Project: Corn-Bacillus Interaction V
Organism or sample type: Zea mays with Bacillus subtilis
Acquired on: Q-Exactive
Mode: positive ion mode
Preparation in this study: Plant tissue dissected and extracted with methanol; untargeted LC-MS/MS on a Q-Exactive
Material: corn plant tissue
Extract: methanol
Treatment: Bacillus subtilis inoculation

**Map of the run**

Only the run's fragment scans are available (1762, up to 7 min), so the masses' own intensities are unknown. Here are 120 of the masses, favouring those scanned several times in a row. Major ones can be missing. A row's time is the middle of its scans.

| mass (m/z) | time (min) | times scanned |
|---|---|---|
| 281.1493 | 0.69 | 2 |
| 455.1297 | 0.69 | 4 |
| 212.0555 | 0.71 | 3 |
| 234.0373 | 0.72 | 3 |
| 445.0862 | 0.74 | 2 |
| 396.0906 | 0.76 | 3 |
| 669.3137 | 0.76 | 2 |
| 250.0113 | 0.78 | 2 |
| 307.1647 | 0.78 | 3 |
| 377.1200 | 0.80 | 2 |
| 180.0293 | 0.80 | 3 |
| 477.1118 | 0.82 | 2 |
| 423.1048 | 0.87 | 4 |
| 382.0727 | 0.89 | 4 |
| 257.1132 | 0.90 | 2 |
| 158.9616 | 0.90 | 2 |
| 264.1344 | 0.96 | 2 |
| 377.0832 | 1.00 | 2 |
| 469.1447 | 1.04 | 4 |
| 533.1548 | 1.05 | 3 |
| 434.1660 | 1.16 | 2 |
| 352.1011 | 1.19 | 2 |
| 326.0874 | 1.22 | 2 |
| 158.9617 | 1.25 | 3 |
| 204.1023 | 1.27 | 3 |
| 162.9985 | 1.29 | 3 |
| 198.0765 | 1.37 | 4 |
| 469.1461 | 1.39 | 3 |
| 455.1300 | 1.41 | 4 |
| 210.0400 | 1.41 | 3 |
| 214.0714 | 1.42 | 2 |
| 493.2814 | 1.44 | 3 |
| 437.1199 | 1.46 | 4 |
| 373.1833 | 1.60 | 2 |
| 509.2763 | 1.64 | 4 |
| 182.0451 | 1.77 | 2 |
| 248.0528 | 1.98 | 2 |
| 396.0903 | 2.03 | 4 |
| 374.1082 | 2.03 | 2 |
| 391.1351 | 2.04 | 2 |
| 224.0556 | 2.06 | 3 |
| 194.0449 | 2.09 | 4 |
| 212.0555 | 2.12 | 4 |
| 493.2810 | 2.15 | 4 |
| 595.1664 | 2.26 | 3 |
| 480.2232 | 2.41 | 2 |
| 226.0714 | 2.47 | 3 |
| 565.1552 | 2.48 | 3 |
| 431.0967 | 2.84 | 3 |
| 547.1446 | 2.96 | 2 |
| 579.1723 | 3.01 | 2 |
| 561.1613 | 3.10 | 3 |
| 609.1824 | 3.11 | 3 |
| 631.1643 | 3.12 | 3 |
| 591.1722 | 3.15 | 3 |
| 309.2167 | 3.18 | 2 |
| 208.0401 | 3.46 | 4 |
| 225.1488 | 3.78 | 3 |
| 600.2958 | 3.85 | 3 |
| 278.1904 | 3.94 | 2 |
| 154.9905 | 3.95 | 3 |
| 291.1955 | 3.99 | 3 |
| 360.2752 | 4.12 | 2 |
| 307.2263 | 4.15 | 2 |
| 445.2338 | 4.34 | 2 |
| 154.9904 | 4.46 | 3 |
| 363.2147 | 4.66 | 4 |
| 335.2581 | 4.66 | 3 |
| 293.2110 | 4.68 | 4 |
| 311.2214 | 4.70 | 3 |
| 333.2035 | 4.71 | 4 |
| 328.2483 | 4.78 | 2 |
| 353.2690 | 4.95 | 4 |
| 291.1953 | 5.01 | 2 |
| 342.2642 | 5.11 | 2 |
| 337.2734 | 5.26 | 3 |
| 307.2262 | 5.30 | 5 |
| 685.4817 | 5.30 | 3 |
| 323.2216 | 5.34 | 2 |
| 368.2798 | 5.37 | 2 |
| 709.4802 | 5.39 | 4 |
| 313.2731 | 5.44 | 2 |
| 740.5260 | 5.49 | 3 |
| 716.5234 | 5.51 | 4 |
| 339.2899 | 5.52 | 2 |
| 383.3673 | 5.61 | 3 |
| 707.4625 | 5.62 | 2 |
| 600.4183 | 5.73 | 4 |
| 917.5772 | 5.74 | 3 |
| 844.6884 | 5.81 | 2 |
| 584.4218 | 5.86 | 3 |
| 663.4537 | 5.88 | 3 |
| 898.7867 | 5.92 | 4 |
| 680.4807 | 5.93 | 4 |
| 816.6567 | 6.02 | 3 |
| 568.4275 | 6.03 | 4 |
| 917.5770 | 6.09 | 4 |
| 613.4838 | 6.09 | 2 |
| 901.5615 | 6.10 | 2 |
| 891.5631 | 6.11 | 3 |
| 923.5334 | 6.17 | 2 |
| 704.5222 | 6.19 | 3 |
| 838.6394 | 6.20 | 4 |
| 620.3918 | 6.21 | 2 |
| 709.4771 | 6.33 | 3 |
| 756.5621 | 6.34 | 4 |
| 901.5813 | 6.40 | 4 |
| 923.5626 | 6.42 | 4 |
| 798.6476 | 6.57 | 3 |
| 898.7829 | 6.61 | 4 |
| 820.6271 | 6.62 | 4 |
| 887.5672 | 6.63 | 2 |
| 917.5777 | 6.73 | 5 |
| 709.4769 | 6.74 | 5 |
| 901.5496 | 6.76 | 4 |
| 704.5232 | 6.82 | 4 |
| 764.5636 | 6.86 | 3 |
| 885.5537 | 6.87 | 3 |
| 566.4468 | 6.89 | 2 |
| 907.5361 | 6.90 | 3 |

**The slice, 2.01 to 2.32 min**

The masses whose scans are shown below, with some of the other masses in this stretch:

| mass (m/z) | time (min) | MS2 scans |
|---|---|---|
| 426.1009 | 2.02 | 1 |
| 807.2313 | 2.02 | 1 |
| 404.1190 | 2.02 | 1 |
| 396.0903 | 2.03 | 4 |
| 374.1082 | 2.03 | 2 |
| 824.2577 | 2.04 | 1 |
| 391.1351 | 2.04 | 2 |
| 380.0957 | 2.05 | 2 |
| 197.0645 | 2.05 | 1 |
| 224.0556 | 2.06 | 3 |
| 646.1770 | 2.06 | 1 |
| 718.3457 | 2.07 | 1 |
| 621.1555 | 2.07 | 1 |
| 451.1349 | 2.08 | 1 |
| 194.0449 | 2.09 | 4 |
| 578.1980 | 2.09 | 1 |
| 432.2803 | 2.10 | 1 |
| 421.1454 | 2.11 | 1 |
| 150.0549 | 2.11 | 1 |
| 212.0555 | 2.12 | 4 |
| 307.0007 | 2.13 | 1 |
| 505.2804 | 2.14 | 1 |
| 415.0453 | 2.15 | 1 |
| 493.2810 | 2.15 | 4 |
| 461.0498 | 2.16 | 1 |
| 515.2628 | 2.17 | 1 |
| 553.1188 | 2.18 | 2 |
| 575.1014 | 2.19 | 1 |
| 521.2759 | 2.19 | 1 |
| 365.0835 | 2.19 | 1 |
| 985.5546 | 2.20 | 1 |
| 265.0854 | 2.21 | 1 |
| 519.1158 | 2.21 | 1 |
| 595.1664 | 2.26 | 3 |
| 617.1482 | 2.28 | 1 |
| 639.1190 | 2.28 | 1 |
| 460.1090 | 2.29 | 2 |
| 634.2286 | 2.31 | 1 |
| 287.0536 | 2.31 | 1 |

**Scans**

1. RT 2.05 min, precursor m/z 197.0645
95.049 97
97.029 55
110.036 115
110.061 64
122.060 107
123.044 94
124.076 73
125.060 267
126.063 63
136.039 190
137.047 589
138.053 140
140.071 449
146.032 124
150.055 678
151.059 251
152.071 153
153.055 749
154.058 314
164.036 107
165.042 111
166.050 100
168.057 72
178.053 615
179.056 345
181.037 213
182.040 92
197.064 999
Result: Likely formula C9H9NO4 ([M+H]+, ion C9H10NO4+). What was isolated is the M+1 isotope of that ion.

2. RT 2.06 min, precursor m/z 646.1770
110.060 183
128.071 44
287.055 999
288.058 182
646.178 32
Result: Small ions: 110.060 C6H8NO+. Formula candidates: C30H32NO15+, score 0.67. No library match.

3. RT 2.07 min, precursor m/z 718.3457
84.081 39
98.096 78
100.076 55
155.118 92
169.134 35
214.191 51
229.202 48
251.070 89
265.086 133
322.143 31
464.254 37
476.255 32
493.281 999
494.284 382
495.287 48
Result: Small ions: 98.096 C6H12N+. No confident formula. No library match.

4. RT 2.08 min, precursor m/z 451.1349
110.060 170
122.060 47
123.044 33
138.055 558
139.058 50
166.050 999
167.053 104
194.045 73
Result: Tentative composition C20H23N2O10+.
Peaks:
  194.045: C9H8NO4+
  166.050: C8H8NO3+
  138.055: C7H8NO2+
  122.060: C7H8NO+
  110.060: C6H8NO+

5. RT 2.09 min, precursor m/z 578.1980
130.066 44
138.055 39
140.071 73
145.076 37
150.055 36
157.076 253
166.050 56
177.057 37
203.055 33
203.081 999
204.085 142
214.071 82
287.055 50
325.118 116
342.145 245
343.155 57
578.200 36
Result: Small ions: 157.076 C10H9N2+. Formula candidates: C26H32N3O12+, score 0.20. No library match.

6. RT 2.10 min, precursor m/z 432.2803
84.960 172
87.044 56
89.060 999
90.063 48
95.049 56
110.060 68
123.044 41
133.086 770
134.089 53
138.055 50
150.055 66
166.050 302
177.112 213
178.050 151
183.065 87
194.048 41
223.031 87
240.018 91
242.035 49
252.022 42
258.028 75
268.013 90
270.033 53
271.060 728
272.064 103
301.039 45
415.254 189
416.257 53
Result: Tentative composition C18H42NO10+.
Peaks:
  415.254: C18H39O10+ loss of NH3
  183.065: C9H11O4+
  178.050: C9H8NO3+
  177.112: C8H17O4+
  166.050: C8H8NO3+
  150.055: C8H8NO2+
  138.055: C7H8NO2+
  133.086: C6H13O3+
  123.044: C7H7O2+
  110.060: C6H8NO+
  95.049: C6H7O+
  89.060: C4H9O2+
  87.044: C4H7O2+

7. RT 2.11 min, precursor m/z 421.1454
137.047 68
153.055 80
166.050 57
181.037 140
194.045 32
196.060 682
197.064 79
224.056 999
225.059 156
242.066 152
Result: Likely COc1ccc2c(c1OC)OC(OC1OC(CO)C(O)C(O)C1O)C(=O)N2O or a close isomer (C16H21NO11, [M+NH4]+). Class: Organooxygen compounds.
Peaks:
  242.066: C10H12NO6+
  224.056: C10H10NO5+
  196.060: C9H10NO4+
  181.037: C8H7NO4+•
  166.050: C8H8NO3+
  153.055: C8H9O3+

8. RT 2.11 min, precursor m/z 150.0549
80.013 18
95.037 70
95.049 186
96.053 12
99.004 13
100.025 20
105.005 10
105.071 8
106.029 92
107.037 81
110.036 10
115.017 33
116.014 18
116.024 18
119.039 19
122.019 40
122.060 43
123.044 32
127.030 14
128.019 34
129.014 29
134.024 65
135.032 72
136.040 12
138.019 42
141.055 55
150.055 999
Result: Likely formula C8H7NO2 ([M+H]+, ion C8H8NO2+).
Peaks:
  150.055: precursor
  136.040: C7H6NO2+ loss of CH2
  135.032: C7H5NO2+•
  134.024: C7H4NO2+ loss of CH4
  123.044: C7H7O2+ loss of HCN
  122.060: C7H8NO+ loss of CO
  107.037: C6H5NO+•
  106.029: C6H4NO+ loss of C2H4O
  95.049: C6H7O+ loss of C2HNO
  95.037: C5H5NO+•
  80.013: C4H2NO+ loss of C4H6O

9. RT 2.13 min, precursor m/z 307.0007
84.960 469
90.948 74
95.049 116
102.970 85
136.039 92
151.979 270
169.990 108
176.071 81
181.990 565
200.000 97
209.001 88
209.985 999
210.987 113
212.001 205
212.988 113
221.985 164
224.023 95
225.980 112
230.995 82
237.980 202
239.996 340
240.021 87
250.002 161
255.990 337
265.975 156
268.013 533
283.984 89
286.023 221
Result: Likely iron adduct ion: FeC11H11N2O5+. A better scan would help confirm this.

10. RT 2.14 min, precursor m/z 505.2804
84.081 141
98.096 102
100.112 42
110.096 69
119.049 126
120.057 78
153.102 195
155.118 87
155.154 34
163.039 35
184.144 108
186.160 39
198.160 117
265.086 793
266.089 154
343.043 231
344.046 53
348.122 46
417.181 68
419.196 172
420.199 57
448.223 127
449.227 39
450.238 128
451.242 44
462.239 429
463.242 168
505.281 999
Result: Tentative composition C29H37N4O4+.
Peaks:
  505.281: precursor
  462.239: C27H32N3O4+ loss of C2H5N
  450.238: C26H32N3O4+ loss of C3H5N
  448.223: C26H30N3O4+ loss of C3H7N
  419.196: C25H27N2O4+ loss of C4H10N2
  417.181: C25H25N2O4+ loss of C4H12N2
  348.122: C21H18NO4+
  265.086: C17H13O3+
  198.160: C10H20N3O+
  186.160: C9H20N3O+
  184.144: C9H18N3O+
  163.039: C9H7O3+
  155.154: C9H19N2+
  155.118: C8H15N2O+
  153.102: C8H13N2O+
  119.049: C8H7O+
  110.096: C7H12N+
  100.112: C6H14N+
  98.096: C6H12N+
  84.081: C5H10N+

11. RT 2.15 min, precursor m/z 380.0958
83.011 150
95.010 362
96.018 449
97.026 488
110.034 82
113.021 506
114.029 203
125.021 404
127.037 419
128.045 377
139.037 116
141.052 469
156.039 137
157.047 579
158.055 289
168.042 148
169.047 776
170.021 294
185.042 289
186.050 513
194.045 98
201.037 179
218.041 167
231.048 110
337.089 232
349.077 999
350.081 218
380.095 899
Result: Likely formula C15H19NO9 ([M+Na]+, ion C15H19NNaO9+).
Peaks:
  380.095: precursor
  349.077: C14H16NNaO8+•
  337.089: C14H18NaO8+ loss of HNCO
  231.048: C7H12NaO7+
  201.037: C6H10NaO6+
  194.045: C9H8NO4+
  185.042: C6H10NaO5+
  170.021: C8H5NNaO2+
  169.047: C6H10NaO4+
  168.042: C9H7NNaO+
  157.047: C5H10NaO4+
  141.052: C5H10NaO3+
  139.037: C5H8NaO3+
  127.037: C4H8NaO3+
  125.021: C4H6NaO3+
  113.021: C3H6NaO3+
  97.026: C3H6NaO2+
  95.010: C3H4NaO2+
  83.011: C2H4NaO2+
Candidates for C15H19NO9 [M+Na]+, with the chance of each:
  CON1C(=O)C(OC2OC(CO)C(O)C(O)C2O)Oc2ccccc21, p=0.45
  other, p=0.55

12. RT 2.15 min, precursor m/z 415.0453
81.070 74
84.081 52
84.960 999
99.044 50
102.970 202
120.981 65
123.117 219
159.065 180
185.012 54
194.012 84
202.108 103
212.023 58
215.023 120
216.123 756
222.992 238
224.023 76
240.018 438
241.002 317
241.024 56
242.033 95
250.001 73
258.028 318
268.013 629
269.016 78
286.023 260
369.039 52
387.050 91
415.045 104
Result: Small ions: 123.117 C9H15+, 84.081 C5H10N+, 81.070 C6H9+. No confident formula. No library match.

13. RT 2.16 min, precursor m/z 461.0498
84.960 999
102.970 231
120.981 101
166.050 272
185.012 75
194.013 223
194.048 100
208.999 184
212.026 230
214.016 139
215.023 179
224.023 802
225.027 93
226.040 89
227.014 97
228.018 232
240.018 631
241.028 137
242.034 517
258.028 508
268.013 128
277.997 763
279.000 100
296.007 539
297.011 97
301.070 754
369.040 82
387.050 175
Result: Mass differences fit C2H2O3 to 387.050. No confident formula. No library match.

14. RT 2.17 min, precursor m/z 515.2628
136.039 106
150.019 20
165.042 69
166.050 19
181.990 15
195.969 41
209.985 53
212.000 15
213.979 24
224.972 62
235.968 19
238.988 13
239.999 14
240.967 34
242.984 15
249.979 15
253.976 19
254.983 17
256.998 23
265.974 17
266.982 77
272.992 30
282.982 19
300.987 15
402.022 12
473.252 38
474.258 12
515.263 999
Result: Ion formula C28H36N4NaO4+; adduct and structure open. This ion alone may not settle the call.

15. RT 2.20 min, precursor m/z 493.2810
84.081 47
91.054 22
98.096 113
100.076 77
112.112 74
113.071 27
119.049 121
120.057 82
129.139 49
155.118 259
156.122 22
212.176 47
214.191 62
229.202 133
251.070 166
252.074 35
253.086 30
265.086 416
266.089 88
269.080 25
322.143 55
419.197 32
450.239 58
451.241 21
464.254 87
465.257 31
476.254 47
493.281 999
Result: Tentatively O=C1C2c3cc(ccc3OC2c2ccc(O)cc2)C2CC(O)=NCCCN1CCCCNCCCN2 or a related isomer (C28H36N4O4, [M+H]+). Class: 2-arylbenzofuran flavonoids.
Peaks:
  493.281: precursor
  476.254: C28H34N3O4+ loss of NH3
  464.254: C27H34N3O4+ loss of CH3N
  450.239: C26H32N3O4+ loss of C2H5N
  419.197: C25H27N2O4+ loss of C3H10N2
  322.143: C20H20NO3+
  265.086: C17H13O3+
  253.086: C16H13O3+
  251.070: C16H11O3+
  229.202: C11H25N4O+
  214.191: C11H24N3O+
  212.176: C11H22N3O+
  155.118: C8H15N2O+
  129.139: C7H17N2+
  120.057: C8H8O+•
  119.049: C8H7O+
  113.071: C5H9N2O+
  112.112: C7H14N+
  100.076: C5H10NO+
  98.096: C6H12N+
  91.054: C7H7+
  84.081: C5H10N+
Candidates for C28H36N4O4 [M+H]+, with the chance of each:
  O=C1C2c3cc(ccc3OC2c2ccc(O)cc2)C2CC(O)=NCCCN1CCCCNCCCN2, p=0.35
  O=C1CC2NCCCNCCCCN(CCCN1)C(=O)C=Cc1ccc(O)c(c1)Oc1ccc2cc1, p=0.12
  O=C1CC2NCCCNCCCCN(CCCN1)C(=O)C1c3c(cccc32)OC1c1ccc(O)cc1, p=0.11
  O=C1CC2NCCCCNCCCN(CCCN1)C(=O)C1c3cc2ccc3OC1c1ccc(O)cc1, p=0.06
  other, p=0.36

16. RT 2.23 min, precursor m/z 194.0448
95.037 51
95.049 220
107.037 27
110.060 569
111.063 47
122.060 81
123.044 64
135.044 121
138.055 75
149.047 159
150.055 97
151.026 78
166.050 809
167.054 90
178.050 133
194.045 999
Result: Ion formula C9H8NO4+; adduct and structure open.
Peaks:
  194.045: precursor
  166.050: C8H8NO3+ loss of CO
  150.055: C8H8NO2+ loss of CO2
  149.047: C8H7NO2+•
  138.055: C7H8NO2+ loss of C2O2
  135.044: C8H7O2+ loss of CHNO2
  123.044: C7H7O2+ loss of C2HNO2
  122.060: C7H8NO+ loss of C2O3
  110.060: C6H8NO+ loss of C3O3
  95.049: C6H7O+ loss of C3HNO3

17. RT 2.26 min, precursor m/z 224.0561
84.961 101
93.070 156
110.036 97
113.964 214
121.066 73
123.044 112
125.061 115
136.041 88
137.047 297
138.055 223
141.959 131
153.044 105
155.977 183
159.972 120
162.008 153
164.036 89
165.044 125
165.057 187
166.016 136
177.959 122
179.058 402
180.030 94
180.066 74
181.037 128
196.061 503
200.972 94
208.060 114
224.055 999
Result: Tentative composition C10H10NO5+.

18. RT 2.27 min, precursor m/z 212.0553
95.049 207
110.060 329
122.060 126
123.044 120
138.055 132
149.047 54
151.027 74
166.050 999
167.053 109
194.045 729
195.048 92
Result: Likely DIMBOA, COc1ccc2c(c1)OC(O)C(=O)N2O (C9H9NO5, [M+H]+). Class: Benzoxazines.
Peaks:
  194.045: C9H8NO4+ loss of H2O
  166.050: C8H8NO3+ loss of CH2O2
  138.055: C7H8NO2+ loss of C2H2O3
  123.044: C7H7O2+ loss of C2H3NO3
  122.060: C7H8NO+ loss of C2H2O4
  110.060: C6H8NO+
  95.049: C6H7O+
Candidates for C9H9NO5 [M+H]+, with the chance of each:
  DIMBOA, COc1ccc2c(c1)OC(O)C(=O)N2O, p=0.79
  other, p=0.21

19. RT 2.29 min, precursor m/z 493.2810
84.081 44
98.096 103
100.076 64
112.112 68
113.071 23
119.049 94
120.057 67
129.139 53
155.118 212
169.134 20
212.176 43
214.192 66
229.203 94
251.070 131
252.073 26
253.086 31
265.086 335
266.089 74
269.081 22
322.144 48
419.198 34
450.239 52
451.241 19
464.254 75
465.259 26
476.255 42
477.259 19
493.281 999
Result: Tentatively O=C1C2c3cc(ccc3OC2c2ccc(O)cc2)C2CC(O)=NCCCN1CCCCNCCCN2 or a related isomer (C28H36N4O4, [M+H]+). Class: 2-arylbenzofuran flavonoids.
Peaks:
  493.281: precursor
  476.255: C28H34N3O4+ loss of NH3
  464.254: C27H34N3O4+ loss of CH3N
  450.239: C26H32N3O4+ loss of C2H5N
  419.198: C25H27N2O4+ loss of C3H10N2
  322.144: C20H20NO3+
  269.081: C16H13O4+
  265.086: C17H13O3+
  253.086: C16H13O3+
  251.070: C16H11O3+
  229.203: C11H25N4O+
  214.192: C11H24N3O+
  212.176: C11H22N3O+
  169.134: C9H17N2O+
  155.118: C8H15N2O+
  129.139: C7H17N2+
  120.057: C8H8O+•
  119.049: C8H7O+
  113.071: C5H9N2O+
  112.112: C7H14N+
  100.076: C5H10NO+
  98.096: C6H12N+
  84.081: C5H10N+
Candidates for C28H36N4O4 [M+H]+, with the chance of each:
  O=C1C2c3cc(ccc3OC2c2ccc(O)cc2)C2CC(O)=NCCCN1CCCCNCCCN2, p=0.35
  O=C1CC2NCCCNCCCCN(CCCN1)C(=O)C=Cc1ccc(O)c(c1)Oc1ccc2cc1, p=0.12
  O=C1CC2NCCCNCCCCN(CCCN1)C(=O)C1c3c(cccc32)OC1c1ccc(O)cc1, p=0.11
  O=C1CC2NCCCCNCCCN(CCCN1)C(=O)C1c3cc2ccc3OC1c1ccc(O)cc1, p=0.06
  other, p=0.36

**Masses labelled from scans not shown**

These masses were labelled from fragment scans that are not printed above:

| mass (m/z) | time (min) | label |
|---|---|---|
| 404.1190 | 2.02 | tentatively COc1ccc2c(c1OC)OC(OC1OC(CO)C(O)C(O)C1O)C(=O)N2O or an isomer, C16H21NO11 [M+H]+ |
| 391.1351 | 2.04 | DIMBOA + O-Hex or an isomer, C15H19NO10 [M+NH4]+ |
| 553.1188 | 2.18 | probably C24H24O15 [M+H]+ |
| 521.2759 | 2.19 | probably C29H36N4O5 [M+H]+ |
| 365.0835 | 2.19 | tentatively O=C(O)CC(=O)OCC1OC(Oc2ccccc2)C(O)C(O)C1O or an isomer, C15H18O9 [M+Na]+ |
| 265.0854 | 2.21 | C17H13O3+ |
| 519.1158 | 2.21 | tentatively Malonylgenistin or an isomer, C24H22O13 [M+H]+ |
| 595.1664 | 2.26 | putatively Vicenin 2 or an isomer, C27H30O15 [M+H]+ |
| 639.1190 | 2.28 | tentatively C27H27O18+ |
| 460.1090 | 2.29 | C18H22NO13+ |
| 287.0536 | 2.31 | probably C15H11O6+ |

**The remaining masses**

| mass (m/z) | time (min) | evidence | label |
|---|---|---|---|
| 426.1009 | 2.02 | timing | probably [M+Na]+ of the molecule that gives 404.1190 (C16H21NO11) |
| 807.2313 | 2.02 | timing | probably [2M+H]+ of the molecule that gives 404.1190 (C16H21NO11) |
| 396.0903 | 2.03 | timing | probably [M+Na]+ of the molecule that gives 391.1351 (DIMBOA + O-Hex or an isomer) |
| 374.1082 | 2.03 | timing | probably [M+H]+ of the molecule that gives 391.1351 (DIMBOA + O-Hex or an isomer) |
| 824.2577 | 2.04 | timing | probably [2M+NH4]+ of the molecule that gives 421.1454 (C16H21NO11) |
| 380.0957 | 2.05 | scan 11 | probably C15H19NO9 [M+Na]+ |
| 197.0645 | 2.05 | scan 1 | perhaps an isotope peak of C9H10NO4+ |
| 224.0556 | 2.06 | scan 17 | tentatively C10H10NO5+ |
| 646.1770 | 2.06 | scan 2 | unlabelled |
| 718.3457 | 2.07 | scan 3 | unlabelled |
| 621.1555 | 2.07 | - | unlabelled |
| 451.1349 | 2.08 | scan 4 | tentatively C20H23N2O10+ |
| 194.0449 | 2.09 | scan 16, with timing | probably [M+H-H2O]+ of the molecule that gives 212.0555 (likely DIMBOA) |
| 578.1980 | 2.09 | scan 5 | unlabelled |
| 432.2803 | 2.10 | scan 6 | tentatively C18H42NO10+ |
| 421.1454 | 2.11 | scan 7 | likely COc1ccc2c(c1OC)OC(OC1OC(CO)C(O)C(O)C1O)C(=O)N2O or an isomer, C16H21NO11 [M+NH4]+ |
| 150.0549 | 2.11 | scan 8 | probably C8H7NO2 [M+H]+ |
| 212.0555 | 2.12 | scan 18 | likely DIMBOA, C9H9NO5 [M+H]+ |
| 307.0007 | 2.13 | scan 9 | probably an iron adduct ion |
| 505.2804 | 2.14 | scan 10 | tentatively C29H37N4O4+ |
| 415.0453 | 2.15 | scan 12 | unlabelled |
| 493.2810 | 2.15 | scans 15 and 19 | tentatively O=C1C2c3cc(ccc3OC2c2ccc(O)cc2)C2CC(O)=NCCCN1CCCCNCCCN2 or an isomer, C28H36N4O4 [M+H]+ |
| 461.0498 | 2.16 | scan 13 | unlabelled |
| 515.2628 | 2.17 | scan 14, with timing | probably [M+Na]+ of the molecule that gives 493.2810 (C28H36N4O4) |
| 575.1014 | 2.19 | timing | probably [M+Na]+ of the molecule that gives 553.1188 (C24H24O15) |
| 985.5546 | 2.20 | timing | probably [2M+H]+ of the molecule that gives 493.2810 (C28H36N4O4) |
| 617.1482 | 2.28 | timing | probably [M+Na]+ of the molecule that gives 595.1664 (putatively Vicenin 2 or an isomer) |
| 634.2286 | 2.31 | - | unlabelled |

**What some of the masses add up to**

- At 2.02 min, 3 masses probably come from one molecule, tentatively COc1ccc2c(c1OC)OC(OC1OC(CO)C(O)C(O)C1O)C(=O)N2O or an isomer (C16H21NO11): 404.1190 [M+H]+, 426.1009 [M+Na]+ and 807.2313 [2M+H]+.
- At 2.04 min, 3 masses probably come from one molecule, DIMBOA + O-Hex or an isomer (C15H19NO10): 391.1351 [M+NH4]+, 374.1082 [M+H]+ and 396.0903 [M+Na]+.
- At 2.11 min, 2 masses probably come from one molecule, likely COc1ccc2c(c1OC)OC(OC1OC(CO)C(O)C(O)C1O)C(=O)N2O or an isomer (C16H21NO11): 421.1454 [M+NH4]+ and 824.2577 [2M+NH4]+.
- At 2.12 min, 2 masses probably come from one molecule, likely DIMBOA (C9H9NO5): 212.0555 [M+H]+ and 194.0449 [M+H-H2O]+.
- At 2.15 min, 3 masses probably come from one molecule, tentatively O=C1C2c3cc(ccc3OC2c2ccc(O)cc2)C2CC(O)=NCCCN1CCCCNCCCN2 or an isomer (C28H36N4O4): 493.2810 [M+H]+, 515.2628 [M+Na]+ and 985.5546 [2M+H]+.
- At 2.18 min, 2 masses probably come from one molecule, C24H24O15: 553.1188 [M+H]+ and 575.1014 [M+Na]+.
- At 2.26 min, 2 masses probably come from one molecule, putatively Vicenin 2 or an isomer (C27H30O15): 595.1664 [M+H]+ and 617.1482 [M+Na]+.